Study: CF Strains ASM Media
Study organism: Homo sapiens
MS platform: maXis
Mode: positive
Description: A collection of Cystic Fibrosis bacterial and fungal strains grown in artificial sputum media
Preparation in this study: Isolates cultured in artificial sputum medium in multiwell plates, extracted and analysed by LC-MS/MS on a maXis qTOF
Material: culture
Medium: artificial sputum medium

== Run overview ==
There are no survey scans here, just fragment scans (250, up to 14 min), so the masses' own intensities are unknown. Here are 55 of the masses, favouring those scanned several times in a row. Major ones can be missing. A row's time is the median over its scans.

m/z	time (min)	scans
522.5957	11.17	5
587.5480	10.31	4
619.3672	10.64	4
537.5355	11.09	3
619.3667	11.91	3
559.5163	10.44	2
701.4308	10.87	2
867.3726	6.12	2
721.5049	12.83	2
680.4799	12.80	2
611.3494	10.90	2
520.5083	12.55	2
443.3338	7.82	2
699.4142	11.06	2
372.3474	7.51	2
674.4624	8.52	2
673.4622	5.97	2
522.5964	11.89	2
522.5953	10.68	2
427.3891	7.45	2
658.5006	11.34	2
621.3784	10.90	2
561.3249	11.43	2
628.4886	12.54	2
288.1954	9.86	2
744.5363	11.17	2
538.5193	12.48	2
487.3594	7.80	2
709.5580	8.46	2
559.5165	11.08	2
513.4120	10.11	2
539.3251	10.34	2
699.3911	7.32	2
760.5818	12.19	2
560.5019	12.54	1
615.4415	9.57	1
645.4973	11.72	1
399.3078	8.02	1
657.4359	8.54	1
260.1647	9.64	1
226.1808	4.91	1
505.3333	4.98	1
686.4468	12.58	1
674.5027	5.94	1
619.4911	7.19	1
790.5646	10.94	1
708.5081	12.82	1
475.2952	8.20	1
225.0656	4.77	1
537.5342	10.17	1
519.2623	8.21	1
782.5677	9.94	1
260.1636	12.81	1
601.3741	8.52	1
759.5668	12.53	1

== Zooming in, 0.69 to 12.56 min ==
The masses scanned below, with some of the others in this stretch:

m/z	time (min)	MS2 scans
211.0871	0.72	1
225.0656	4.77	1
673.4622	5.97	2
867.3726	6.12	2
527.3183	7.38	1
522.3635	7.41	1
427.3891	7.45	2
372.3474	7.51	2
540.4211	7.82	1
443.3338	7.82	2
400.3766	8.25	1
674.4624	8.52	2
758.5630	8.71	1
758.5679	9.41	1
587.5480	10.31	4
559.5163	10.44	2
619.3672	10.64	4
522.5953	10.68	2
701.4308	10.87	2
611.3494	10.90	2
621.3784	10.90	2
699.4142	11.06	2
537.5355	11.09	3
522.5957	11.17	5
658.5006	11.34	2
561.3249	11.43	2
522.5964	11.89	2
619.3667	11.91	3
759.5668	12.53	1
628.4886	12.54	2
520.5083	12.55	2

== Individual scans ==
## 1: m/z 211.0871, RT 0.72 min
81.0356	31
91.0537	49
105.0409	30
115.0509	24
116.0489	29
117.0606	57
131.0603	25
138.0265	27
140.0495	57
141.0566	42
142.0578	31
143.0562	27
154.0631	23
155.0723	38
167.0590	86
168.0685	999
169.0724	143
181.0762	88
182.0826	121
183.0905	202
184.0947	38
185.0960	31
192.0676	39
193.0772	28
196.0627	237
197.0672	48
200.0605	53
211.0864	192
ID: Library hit: Pyocyanin; C13H10N2O; [M+H]+; c12nc3ccccc3n(C)c-1cccc2=O.
Annotated peaks:
  211.0864 C13H11N2O+ precursor
  193.0772 C13H9N2+ loss of H2O
  183.0905 C12H11N2+ loss of CO
  181.0762 C12H9N2+ loss of CH2O
  140.0495 C10H6N+ loss of C3H5NO

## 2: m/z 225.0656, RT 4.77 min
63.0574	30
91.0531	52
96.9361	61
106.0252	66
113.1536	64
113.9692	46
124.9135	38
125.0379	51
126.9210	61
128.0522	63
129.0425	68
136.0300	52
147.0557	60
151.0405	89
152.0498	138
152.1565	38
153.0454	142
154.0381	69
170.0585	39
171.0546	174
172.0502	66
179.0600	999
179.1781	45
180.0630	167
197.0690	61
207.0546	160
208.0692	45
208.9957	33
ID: Level 3: C13H8N2O2 | [M+H]+ | phenazine-1-carboxylic acid or isomer | c1ccc2nc3c(C(=O)O)cccc3nc2c1.
Annotated peaks:
  207.0546 C13H7N2O+ loss of H2O
  179.0600 C12H7N2+ loss of CH2O2
  171.0546 C10H7N2O+ loss of C3H2O
  152.0498 C11H6N+ loss of C2H3NO2

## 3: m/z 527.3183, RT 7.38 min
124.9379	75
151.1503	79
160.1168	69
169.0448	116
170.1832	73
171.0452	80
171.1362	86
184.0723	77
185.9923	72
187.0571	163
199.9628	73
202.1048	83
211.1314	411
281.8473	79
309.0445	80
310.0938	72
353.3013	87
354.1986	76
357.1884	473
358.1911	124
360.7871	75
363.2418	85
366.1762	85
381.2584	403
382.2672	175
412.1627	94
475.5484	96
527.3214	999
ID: [M+Na]+ of C26H48O9; a weak lead is Rha-C10-C10, CCCCCCCC(CC(=O)O)OC(=O)CC(CCCCCCC)OC1OC(C)C(O)C(O)C1O or something close to it.
Annotated peaks:
  527.3214 C26H48NaO9+ precursor
  381.2584 C20H38NaO5+
  353.3013 C20H42NaO3+
  187.0571 C6H12NaO5+
  171.0452 C11H7O2+

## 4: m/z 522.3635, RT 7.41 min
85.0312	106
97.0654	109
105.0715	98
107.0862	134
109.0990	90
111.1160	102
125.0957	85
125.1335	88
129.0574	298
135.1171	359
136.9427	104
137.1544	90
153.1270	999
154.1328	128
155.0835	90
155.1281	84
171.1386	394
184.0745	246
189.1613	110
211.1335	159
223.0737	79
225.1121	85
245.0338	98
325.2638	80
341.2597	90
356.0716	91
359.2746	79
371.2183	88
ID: Comes out with scan 3, and the two masses fit one molecule, C26H48O9, as [M+Na]+ there and [M+NH4]+ here. So this ion is probably C26H52NO9+.
Annotated peaks:
  225.1121 C12H17O4+
  223.0737 C15H11O2+
  211.1335 C12H19O3+
  171.1386 C10H19O2+
  153.1270 C10H17O+
  135.1171 C10H15+
  125.1335 C9H17+
  125.0957 C8H13O+
  111.1160 C8H15+
  107.0862 C8H11+
  97.0654 C6H9O+

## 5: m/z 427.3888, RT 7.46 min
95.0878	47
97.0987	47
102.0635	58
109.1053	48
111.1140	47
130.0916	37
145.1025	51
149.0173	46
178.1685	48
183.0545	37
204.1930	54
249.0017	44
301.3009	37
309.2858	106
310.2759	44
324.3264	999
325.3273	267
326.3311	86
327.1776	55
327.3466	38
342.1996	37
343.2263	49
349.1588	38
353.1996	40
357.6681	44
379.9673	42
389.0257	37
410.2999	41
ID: Likely formula C25H50N2O3 ([M+H]+, ion C25H51N2O3+).
Annotated peaks:
  324.3264 C21H42NO+
  310.2759 C19H36NO2+
  145.1025 C11H13+
Possible structures for C25H50N2O3 [M+H]+ (probability):
  carboxymethyl-dimethyl-[3-(octadecanoylamino)propyl]azanium, CCCCCCCCCCCCCCCCCC(=O)NCCC[N+](C)(C)CC(=O)[O-] (0.43)
  CC(C)CCCCCCCCCCCCCCC(=O)NCCC[N+](C)(C)CC(=O)[O-] (0.08)
  not listed (0.49)

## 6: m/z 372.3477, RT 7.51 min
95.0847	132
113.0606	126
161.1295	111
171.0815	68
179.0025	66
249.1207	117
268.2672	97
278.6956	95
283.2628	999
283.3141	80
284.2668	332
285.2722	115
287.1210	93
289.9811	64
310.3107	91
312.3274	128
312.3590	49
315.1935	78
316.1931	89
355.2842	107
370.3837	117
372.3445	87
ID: Ion formula C22H46NO3+; adduct and structure open.
Annotated peaks:
  372.3445 C22H46NO3+ precursor
  312.3274 C20H42NO+ loss of C2H4O2
  310.3107 C20H40NO+ loss of C2H6O2
  283.2628 C18H35O2+ loss of C4H11NO
  113.0606 C6H9O2+
  95.0847 C7H11+

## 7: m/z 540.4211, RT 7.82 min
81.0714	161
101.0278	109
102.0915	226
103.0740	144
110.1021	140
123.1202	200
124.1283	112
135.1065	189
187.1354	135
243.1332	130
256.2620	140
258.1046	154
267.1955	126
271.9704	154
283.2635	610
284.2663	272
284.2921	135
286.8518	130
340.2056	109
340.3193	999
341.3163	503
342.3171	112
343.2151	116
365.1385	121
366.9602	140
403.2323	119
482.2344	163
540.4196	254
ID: Best ion formula, uncertain: C31H58NO6+. This scan alone may not settle the call.

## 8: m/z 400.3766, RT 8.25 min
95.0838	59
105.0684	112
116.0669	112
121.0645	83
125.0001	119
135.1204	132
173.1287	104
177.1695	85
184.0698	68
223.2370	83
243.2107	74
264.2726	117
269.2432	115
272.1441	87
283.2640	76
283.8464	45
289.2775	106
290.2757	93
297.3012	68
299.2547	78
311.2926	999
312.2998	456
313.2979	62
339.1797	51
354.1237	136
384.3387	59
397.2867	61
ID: Best ion formula, uncertain: C24H50NO3+. This scan alone may not settle the call.
Annotated peaks:
  311.2926 C20H39O2+ loss of C4H11NO
  283.2640 C18H35O2+
  121.0645 C8H9O+

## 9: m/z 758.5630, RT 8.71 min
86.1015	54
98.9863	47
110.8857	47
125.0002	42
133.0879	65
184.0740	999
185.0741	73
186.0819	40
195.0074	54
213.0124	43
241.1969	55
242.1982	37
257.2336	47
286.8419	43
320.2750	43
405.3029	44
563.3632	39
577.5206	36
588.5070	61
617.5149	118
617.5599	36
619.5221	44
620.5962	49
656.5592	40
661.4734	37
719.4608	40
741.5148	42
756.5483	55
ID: A weak lead: PC 34:2, C42H80NO8P, [M+H]+. This scan alone may not settle the call.
Annotated peaks:
  620.5962 C40H78NO3+
  619.5221 C39H72O3P+
  617.5149 C39H69O5+
  588.5070 C34H71NO4P+
  241.1969 C18H25+
  184.0740 C5H15NO4P+
  125.0002 C2H6O4P+

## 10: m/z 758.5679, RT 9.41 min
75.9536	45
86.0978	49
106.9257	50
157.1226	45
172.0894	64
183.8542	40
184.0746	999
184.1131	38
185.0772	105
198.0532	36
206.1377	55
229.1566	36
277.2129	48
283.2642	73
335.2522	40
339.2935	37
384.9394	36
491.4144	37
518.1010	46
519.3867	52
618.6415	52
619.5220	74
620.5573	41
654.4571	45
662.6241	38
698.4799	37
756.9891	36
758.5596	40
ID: Fragments are those of a phosphatidylcholine. Mass fits PC 34:2, C42H80NO8P, as [M+H]+. Sum composition; the individual chains are not resolved.
Annotated peaks:
  619.5220 C39H72O3P+
  283.2642 C18H35O2+
  206.1377 C9H20NO4+
  157.1226 C9H17O2+
  86.0978 C5H12N+

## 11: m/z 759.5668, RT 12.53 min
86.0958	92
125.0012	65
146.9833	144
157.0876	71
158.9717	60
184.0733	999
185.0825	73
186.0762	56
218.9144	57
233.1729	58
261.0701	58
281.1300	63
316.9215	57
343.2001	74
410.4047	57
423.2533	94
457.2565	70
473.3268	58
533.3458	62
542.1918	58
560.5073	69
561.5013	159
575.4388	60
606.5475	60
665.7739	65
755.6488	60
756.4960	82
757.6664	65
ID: Likely formula C41H76NO8P ([M+NH4]+, ion C41H80N2O8P+). Class: Glycerophospholipids.
Annotated peaks:
  606.5475 C38H72NO4+
  423.2533 C20H40O7P+
  233.1729 C12H25O4+
  184.0733 C5H15NO4P+
  146.9833 C4H4O4P+
  125.0012 C2H6O4P+
  86.0958 C5H12N+

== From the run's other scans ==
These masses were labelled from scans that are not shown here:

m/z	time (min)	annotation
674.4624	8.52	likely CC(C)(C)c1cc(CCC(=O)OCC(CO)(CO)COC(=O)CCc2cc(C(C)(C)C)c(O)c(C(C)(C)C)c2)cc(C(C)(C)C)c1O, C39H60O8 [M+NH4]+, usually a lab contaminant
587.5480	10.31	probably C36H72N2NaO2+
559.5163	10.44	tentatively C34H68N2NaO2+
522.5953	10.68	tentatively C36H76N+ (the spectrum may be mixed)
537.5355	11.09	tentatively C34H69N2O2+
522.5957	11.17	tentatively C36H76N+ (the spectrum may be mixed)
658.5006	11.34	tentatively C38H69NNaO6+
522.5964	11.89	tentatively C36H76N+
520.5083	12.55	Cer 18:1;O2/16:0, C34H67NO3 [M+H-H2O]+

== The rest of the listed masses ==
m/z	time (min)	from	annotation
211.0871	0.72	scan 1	putatively Pyocyanin, C13H10N2O [M+H]+
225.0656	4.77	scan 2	tentatively phenazine-1-carboxylic acid or an isomer, C13H8N2O2 [M+H]+
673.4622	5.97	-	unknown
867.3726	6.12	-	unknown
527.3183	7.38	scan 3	tentatively Rha-C10-C10 or an isomer, C26H48O9 [M+Na]+
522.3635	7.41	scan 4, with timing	probably [M+NH4]+ of the molecule that gives 527.3183 (tentatively Rha-C10-C10 or an isomer)
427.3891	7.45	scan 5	probably C25H50N2O3 [M+H]+
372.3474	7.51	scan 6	C22H46NO3+
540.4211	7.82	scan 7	tentatively C31H58NO6+
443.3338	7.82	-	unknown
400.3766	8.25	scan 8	tentatively C24H50NO3+
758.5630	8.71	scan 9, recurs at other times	tentatively PC 34:2, C42H80NO8P [M+H]+ (perhaps background, or a peak's tail)
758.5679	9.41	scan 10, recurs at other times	PC 34:2, C42H80NO8P [M+H]+ (perhaps background, or a peak's tail)
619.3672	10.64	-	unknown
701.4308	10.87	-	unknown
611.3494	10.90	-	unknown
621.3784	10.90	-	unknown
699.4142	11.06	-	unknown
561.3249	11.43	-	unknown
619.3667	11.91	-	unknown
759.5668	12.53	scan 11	probably C41H76NO8P [M+NH4]+
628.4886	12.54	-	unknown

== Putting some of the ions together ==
- At 7.38 min, 2 masses probably come from one molecule, tentatively Rha-C10-C10 or an isomer (C26H48O9): 527.3183 [M+Na]+ and 522.3635 [M+NH4]+.